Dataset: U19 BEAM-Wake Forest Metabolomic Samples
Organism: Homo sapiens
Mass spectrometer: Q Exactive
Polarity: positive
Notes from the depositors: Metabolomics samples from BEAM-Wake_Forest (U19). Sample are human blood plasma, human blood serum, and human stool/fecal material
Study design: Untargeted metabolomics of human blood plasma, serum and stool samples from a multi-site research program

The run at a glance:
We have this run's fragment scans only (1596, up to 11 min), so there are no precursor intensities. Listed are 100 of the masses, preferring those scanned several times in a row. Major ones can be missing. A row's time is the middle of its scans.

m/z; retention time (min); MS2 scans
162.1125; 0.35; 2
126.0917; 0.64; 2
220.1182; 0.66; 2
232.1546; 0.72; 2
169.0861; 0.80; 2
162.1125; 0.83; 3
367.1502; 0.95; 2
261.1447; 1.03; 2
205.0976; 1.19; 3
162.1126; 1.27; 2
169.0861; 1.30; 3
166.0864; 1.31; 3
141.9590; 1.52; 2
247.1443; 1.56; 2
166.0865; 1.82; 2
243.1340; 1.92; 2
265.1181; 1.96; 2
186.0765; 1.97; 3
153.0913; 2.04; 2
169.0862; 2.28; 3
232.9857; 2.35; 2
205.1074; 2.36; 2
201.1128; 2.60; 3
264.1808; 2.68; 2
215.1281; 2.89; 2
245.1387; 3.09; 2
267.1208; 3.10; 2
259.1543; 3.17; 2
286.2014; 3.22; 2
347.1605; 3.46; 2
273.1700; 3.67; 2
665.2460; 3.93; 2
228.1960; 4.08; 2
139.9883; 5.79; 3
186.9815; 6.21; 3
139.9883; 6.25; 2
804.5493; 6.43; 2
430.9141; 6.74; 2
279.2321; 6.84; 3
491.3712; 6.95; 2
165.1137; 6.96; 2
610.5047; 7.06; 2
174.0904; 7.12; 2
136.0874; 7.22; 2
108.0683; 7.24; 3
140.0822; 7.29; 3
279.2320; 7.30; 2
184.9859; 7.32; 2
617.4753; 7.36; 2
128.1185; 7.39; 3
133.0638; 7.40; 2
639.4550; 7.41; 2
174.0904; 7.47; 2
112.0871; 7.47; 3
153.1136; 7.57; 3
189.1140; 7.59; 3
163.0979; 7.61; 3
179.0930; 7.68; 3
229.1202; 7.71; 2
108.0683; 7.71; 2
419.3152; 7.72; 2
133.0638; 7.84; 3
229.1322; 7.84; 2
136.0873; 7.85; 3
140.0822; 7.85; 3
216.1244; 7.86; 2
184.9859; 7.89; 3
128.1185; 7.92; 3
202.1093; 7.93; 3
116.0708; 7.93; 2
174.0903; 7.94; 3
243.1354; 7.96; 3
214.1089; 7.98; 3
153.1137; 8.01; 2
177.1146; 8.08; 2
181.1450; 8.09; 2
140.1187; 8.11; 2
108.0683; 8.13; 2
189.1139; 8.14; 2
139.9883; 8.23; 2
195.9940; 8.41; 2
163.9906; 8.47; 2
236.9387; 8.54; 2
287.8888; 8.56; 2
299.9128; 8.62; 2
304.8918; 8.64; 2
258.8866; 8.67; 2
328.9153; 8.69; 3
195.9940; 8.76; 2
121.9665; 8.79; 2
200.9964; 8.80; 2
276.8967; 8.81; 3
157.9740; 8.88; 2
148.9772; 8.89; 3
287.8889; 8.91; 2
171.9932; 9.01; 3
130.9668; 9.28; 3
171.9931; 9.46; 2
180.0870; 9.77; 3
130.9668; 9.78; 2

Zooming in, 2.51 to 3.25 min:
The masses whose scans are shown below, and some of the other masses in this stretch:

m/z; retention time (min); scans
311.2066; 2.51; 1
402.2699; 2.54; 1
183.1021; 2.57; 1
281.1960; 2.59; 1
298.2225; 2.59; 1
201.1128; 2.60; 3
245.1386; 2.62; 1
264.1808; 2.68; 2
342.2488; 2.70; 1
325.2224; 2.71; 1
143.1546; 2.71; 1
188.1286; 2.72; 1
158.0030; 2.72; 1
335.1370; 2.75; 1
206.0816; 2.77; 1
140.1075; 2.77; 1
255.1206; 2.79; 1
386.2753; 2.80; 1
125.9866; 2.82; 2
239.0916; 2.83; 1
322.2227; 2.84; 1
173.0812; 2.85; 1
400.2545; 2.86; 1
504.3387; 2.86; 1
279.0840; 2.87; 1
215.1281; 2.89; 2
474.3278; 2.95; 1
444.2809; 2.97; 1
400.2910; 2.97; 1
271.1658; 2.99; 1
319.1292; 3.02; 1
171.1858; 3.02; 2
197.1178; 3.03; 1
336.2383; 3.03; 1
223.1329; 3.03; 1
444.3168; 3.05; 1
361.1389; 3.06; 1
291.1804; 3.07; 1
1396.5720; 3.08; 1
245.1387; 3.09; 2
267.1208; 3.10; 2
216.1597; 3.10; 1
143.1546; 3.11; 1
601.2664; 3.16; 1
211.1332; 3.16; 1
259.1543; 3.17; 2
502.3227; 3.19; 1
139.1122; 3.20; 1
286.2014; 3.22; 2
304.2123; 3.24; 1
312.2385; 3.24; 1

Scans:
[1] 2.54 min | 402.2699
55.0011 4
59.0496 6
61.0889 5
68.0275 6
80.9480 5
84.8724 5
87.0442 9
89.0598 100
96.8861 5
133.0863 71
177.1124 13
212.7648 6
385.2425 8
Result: C17H40NO9+; most likely C17H36O9 as [M+NH4]+. No structure assigned. Class: Organooxygen compounds.
Annotated peaks:
59.0496 C3H7O+
87.0442 C4H7O2+
89.0598 C4H9O2+
133.0863 C6H13O3+
177.1124 C8H17O4+
Chance of each structure for C17H36O9 [M+NH4]+:
COCCOCCOCCOCCOCCOCCOCCOCCO 0.23
OCCOCCOCCOCCCOCCOCCOCCOCCO (in silico) 0.06
OCCOCCOCCCOCCOCCOCCOCCOCCO (in silico) 0.03
not listed 0.68

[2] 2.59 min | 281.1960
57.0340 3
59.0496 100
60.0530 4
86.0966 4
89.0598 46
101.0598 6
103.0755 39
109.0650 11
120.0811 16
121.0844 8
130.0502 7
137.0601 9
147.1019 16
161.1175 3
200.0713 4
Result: Precursor ion composition C13H29O6+; no structure assigned.
Annotated peaks:
59.0496 C3H7O+
89.0598 C4H9O2+
101.0598 C5H9O2+
103.0755 C5H11O2+
109.0650 C7H9O+
137.0601 C8H9O2+
147.1019 C7H15O3+

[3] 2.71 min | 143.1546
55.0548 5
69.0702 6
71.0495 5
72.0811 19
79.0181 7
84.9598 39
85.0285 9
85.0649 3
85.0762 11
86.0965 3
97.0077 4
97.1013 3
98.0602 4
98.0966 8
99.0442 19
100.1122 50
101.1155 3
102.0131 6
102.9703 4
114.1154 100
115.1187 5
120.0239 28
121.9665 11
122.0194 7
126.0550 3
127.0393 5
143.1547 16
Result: C8H19N2+; most likely C8H18N2 as [M+H]+. No structure assigned.
Annotated peaks:
55.0548 C4H7+ loss of C4H12N2
69.0702 C5H9+ loss of C3H10N2
72.0811 C4H10N+ loss of C4H9N
85.0762 C4H9N2+ loss of C4H10
98.0966 C6H12N+ loss of C2H7N
100.1122 C6H14N+ loss of C2H5N
143.1547 precursor

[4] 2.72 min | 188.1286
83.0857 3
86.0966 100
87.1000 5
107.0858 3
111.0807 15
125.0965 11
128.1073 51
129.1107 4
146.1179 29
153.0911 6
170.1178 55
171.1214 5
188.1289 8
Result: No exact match. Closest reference: N-acetyl-l-leucine, CC(O)=NC(CC(C)C)C(=O)O ([M+H]+ 174.1125), shifted by +14.0157 (+CH2). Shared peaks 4, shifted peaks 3. Formula C9H17NO3, [M+H]+. Most simply one more CH2 (methylated form or homolog), position undetermined. The formula is firmer than the structure.
Annotated peaks:
86.0966 C5H12N+
128.1073 C7H14NO+ loss of C2H4O2
146.1179 C7H16NO2+ loss of C2H2O
170.1178 C9H16NO2+ loss of H2O
188.1289 precursor

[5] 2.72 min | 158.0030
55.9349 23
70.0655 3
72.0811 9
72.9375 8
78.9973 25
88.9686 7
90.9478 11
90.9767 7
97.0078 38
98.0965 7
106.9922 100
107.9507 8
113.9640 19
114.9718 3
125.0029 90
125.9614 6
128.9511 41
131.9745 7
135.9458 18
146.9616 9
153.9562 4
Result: Unknown.

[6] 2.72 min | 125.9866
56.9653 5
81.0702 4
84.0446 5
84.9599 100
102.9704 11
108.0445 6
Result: Likely calcium adduct ion: CaC3H4NO2+.

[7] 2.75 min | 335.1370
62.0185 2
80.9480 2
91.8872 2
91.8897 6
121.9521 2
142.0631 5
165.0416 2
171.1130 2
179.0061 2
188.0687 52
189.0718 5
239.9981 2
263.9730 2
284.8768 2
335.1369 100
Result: Tentatively Phe-Phe, NC(Cc1ccccc1)C(=O)NC(Cc1ccccc1)C(=O)O or a related isomer (C18H20N2O3, [M+Na]+). Class: Carboxylic acids and derivatives. A better scan would help confirm this.
Annotated peaks:
142.0631 C8H9NNa+
171.1130 C8H15N2O2+
188.0687 C9H11NNaO2+
335.1369 precursor

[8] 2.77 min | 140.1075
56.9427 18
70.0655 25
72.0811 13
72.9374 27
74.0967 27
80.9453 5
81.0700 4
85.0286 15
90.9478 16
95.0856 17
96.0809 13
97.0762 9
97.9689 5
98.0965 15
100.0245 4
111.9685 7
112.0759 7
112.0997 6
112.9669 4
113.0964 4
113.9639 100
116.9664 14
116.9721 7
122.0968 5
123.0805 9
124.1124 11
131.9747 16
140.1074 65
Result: Ion formula probably C8H14NO+.

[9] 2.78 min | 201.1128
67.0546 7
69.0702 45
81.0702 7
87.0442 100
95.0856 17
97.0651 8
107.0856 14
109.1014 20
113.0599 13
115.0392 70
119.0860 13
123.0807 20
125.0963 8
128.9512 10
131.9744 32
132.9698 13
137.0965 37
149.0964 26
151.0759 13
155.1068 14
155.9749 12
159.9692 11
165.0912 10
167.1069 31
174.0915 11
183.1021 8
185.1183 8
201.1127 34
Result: Ion formula probably C10H17O4+.
Annotated peaks:
67.0546 C5H7+
69.0702 C5H9+
81.0702 C6H9+
87.0442 C4H7O2+
95.0856 C7H11+
97.0651 C6H9O+
107.0856 C8H11+ loss of C2H6O4
109.1014 C8H13+ loss of C2H4O4
113.0599 C6H9O2+ loss of C4H8O2
115.0392 C5H7O3+ loss of C5H10O
119.0860 C9H11+
123.0807 C8H11O+ loss of C2H6O3
125.0963 C8H13O+ loss of C2H4O3
137.0965 C9H13O+ loss of CH2O2 + H2O
151.0759 C9H11O2+
155.1068 C9H15O2+ loss of CH2O2
165.0912 C10H13O2+ loss of 2 H2O
183.1021 C10H15O3+ loss of H2O
201.1127 precursor

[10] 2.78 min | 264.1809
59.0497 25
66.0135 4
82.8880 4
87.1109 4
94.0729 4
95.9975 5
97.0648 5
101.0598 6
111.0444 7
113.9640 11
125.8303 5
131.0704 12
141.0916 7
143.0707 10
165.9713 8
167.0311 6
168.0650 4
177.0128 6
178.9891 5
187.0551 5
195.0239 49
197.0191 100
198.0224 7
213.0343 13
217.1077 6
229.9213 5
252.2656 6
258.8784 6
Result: Composition C12H26NO5+; not identified further. A better scan would help confirm this. Some main peaks are unassigned, so the spectrum may be mixed.

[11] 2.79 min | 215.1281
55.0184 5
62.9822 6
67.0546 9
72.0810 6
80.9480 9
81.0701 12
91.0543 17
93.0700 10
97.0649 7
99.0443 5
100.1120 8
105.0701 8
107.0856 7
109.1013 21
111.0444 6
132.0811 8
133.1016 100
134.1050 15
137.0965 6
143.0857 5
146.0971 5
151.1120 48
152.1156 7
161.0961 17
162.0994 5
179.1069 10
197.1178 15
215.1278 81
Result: Tentatively the lipid FA 11:2;O2 (C11H18O4, [M+H]+).
Annotated peaks:
55.0184 C3H3O+
67.0546 C5H7+
81.0701 C6H9+
91.0543 C7H7+
93.0700 C7H9+
97.0649 C6H9O+
99.0443 C5H7O2+
105.0701 C8H9+
107.0856 C8H11+
109.1013 C8H13+
111.0444 C6H7O2+
133.1016 C10H13+
137.0965 C9H13O+ loss of C2H6O3
143.0857 C11H11+
151.1120 C10H15O+ loss of CH2O2 + H2O
161.0961 C11H13O+ loss of 3 H2O
179.1069 C11H15O2+ loss of 2 H2O
197.1178 C11H17O3+ loss of H2O
215.1278 precursor

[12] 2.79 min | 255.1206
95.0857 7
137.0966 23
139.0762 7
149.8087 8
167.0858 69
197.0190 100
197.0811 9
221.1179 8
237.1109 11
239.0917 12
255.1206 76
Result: Losses from the precursor: H2O to 237.1109. By mass alone: 95.0857 C7H11+.

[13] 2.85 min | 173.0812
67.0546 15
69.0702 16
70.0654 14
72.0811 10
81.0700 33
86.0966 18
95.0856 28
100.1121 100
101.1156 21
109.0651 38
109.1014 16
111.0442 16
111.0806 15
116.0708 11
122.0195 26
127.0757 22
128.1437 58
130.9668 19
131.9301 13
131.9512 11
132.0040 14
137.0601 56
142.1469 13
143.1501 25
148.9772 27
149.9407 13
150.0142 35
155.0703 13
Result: Losses from the precursor: H2O to 155.0703, 2 H2O to 137.0601, CH2O2 to 127.0757, CH2O2 + H2O to 109.0651. By mass alone: 155.0703 C8H11O3+, 127.0757 C7H11O2+, 116.0708 C5H10NO2+, 111.0806 C7H11O+, 111.0442 C6H7O2+, 109.0651 C7H9O+, 95.0856 C7H11+, 81.0700 C6H9+, 70.0654 C4H8N+, 69.0702 C5H9+, 67.0546 C5H7+.

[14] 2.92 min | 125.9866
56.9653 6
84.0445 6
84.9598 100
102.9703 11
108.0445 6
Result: Likely calcium adduct ion: CaC3H4NO2+.

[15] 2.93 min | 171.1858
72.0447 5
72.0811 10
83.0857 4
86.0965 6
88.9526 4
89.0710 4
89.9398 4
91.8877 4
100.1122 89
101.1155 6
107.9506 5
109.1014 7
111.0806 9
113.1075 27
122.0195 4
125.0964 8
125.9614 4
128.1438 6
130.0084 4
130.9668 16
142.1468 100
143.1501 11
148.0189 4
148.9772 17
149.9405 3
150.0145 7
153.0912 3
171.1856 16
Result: C10H23N2+; most likely C10H22N2 as [M+H]+. No structure assigned.
Annotated peaks:
72.0811 C4H10N+ loss of C6H13N
83.0857 C6H11+ loss of C4H12N2
86.0965 C5H12N+ loss of C5H11N
100.1122 C6H14N+ loss of C4H9N
113.1075 C6H13N2+ loss of C4H10
128.1438 C8H18N+ loss of C2H5N
171.1856 precursor
Chance of each structure for C10H22N2 [M+H]+:
N,N,N',N'-tetraethylethene-1,2-diamine, CCN(C=CN(CC)CC)CC 0.17
not listed 0.83

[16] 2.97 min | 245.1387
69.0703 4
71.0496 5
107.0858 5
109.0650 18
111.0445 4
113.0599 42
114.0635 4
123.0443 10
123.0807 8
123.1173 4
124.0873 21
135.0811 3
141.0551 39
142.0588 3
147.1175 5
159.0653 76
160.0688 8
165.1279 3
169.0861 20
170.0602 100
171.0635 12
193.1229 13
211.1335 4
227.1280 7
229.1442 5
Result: C12H21O5+; most likely C12H20O5 as [M+H]+. No structure assigned. A better scan would help confirm this.
Annotated peaks:
71.0496 C4H7O+
107.0858 C8H11+
109.0650 C7H9O+
111.0445 C6H7O2+
113.0599 C6H9O2+
123.0443 C7H7O2+
123.0807 C8H11O+
123.1173 C9H15+
141.0551 C7H9O3+
147.1175 C11H15+
159.0653 C7H11O4+ loss of C5H10O
169.0861 C9H13O3+ loss of C3H8O2
227.1280 C12H19O4+ loss of H2O

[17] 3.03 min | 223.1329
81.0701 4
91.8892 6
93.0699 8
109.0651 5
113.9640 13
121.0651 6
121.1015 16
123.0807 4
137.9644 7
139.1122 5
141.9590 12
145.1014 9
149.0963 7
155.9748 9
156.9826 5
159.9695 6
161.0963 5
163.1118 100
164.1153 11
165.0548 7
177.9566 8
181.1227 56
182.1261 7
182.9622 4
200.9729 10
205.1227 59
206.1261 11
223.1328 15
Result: C13H19O3+; most likely C13H18O3 as [M+H]+. No structure assigned.
Annotated peaks:
81.0701 C6H9+
93.0699 C7H9+
109.0651 C7H9O+
121.0651 C8H9O+
121.1015 C9H13+
139.1122 C9H15O+ loss of C4H4O2
145.1014 C11H13+ loss of C2H6O3
149.0963 C10H13O+ loss of C3H6O2
161.0963 C11H13O+ loss of C2H6O2
163.1118 C11H15O+ loss of C2H4O2
165.0548 C9H9O3+ loss of C4H10
181.1227 C11H17O2+ loss of C2H2O
205.1227 C13H17O2+ loss of H2O
223.1328 precursor

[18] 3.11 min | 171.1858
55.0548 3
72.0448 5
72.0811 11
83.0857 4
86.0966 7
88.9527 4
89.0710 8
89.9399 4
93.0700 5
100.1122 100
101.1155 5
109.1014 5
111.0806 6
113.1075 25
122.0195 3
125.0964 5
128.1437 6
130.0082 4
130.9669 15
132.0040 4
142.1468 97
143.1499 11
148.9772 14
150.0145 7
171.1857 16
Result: C10H23N2+; most likely C10H22N2 as [M+H]+. No structure assigned.
Annotated peaks:
72.0811 C4H10N+ loss of C6H13N
83.0857 C6H11+ loss of C4H12N2
86.0966 C5H12N+ loss of C5H11N
93.0700 C7H9+
100.1122 C6H14N+ loss of C4H9N
113.1075 C6H13N2+ loss of C4H10
128.1437 C8H18N+ loss of C2H5N
171.1857 precursor
Chance of each structure for C10H22N2 [M+H]+:
N,N,N',N'-tetraethylethene-1,2-diamine, CCN(C=CN(CC)CC)CC 0.17
not listed 0.83

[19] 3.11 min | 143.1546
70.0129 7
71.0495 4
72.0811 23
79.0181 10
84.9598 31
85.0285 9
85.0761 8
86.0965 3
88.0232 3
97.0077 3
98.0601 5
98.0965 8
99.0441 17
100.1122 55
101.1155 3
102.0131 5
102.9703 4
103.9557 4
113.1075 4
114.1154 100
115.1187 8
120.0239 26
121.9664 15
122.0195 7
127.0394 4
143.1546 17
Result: C8H19N2+; most likely C8H18N2 as [M+H]+. No structure assigned.
Annotated peaks:
72.0811 C4H10N+ loss of C4H9N
85.0761 C4H9N2+ loss of C4H10
98.0965 C6H12N+ loss of C2H7N
100.1122 C6H14N+ loss of C2H5N
143.1546 precursor

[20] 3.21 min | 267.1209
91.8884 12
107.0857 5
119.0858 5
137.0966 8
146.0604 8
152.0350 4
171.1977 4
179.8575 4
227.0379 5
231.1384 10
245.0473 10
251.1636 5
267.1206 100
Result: This mass peaks at the same time as that of scan 16, and together they fit one molecule, C12H20O5, as [M+H]+ there and [M+Na]+ here. That would make the ion C12H20NaO5+.

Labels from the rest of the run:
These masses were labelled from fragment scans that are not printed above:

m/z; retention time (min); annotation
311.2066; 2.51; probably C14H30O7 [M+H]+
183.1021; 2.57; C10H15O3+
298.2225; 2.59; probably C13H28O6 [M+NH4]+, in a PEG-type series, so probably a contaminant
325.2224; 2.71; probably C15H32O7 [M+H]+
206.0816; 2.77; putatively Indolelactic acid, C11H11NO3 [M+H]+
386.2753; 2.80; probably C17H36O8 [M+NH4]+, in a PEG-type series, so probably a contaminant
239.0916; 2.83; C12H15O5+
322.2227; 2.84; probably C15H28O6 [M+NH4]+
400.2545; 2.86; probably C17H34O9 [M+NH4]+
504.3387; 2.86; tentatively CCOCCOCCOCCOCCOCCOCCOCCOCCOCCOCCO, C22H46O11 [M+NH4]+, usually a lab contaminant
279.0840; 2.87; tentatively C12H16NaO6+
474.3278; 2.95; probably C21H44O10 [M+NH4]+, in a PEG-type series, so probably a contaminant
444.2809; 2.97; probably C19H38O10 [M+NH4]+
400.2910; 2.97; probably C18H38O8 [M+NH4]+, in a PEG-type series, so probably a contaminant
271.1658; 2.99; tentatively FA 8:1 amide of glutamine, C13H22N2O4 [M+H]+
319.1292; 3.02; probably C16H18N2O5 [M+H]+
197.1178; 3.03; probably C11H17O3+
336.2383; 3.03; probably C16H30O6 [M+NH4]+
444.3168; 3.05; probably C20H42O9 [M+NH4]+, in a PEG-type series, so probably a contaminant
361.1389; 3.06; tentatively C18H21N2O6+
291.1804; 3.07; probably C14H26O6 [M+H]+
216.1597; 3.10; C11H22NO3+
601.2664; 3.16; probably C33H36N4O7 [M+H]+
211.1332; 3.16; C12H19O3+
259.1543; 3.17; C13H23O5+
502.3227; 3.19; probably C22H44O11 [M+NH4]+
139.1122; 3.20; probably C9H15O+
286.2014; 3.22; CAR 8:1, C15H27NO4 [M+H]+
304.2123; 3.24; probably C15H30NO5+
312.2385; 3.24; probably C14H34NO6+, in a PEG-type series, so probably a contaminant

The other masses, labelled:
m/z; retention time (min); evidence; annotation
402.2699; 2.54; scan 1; probably C17H36O9 [M+NH4]+
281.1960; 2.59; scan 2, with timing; probably [M+H]+ of the molecule that gives 298.2225 (C13H28O6), in a PEG-type series, so probably a contaminant
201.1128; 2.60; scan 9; tentatively C10H17O4+
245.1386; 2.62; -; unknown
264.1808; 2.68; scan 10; probably C12H26NO5+ (the spectrum may be mixed)
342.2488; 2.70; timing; probably [M+NH4]+ of the molecule that gives 325.2224 (C15H32O7)
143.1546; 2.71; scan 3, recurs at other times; probably C8H18N2 [M+H]+ (perhaps background, or a peak's tail)
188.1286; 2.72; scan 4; probably C9H17NO3 [M+H]+
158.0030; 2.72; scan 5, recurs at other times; unknown (perhaps background, or a peak's tail)
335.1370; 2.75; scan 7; tentatively Phe-Phe or an isomer, C18H20N2O3 [M+Na]+
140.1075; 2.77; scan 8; tentatively C8H14NO+
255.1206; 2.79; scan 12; unknown
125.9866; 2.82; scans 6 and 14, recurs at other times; probably a calcium adduct ion (perhaps background, or a peak's tail)
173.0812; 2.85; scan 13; unknown
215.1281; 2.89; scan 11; tentatively FA 11:2;O2, C11H18O4 [M+H]+
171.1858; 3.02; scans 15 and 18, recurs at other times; probably C10H22N2 [M+H]+ (perhaps background, or a peak's tail)
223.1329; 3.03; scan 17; probably C13H18O3 [M+H]+
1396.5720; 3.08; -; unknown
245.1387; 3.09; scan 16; probably C12H20O5 [M+H]+
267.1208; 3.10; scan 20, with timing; probably [M+Na]+ of the molecule that gives 245.1387 (C12H20O5)
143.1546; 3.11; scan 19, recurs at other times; probably C8H18N2 [M+H]+ (perhaps background, or a peak's tail)

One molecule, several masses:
- At 2.59 min, 2 masses probably come from one molecule, C13H28O6, in a PEG-type series, so probably a contaminant: 298.2225 [M+NH4]+ and 281.1960 [M+H]+.
- At 2.71 min, 2 masses probably come from one molecule, C15H32O7: 325.2224 [M+H]+ and 342.2488 [M+NH4]+.
- At 3.09 min, 2 masses probably come from one molecule, C12H20O5: 245.1387 [M+H]+ and 267.1208 [M+Na]+.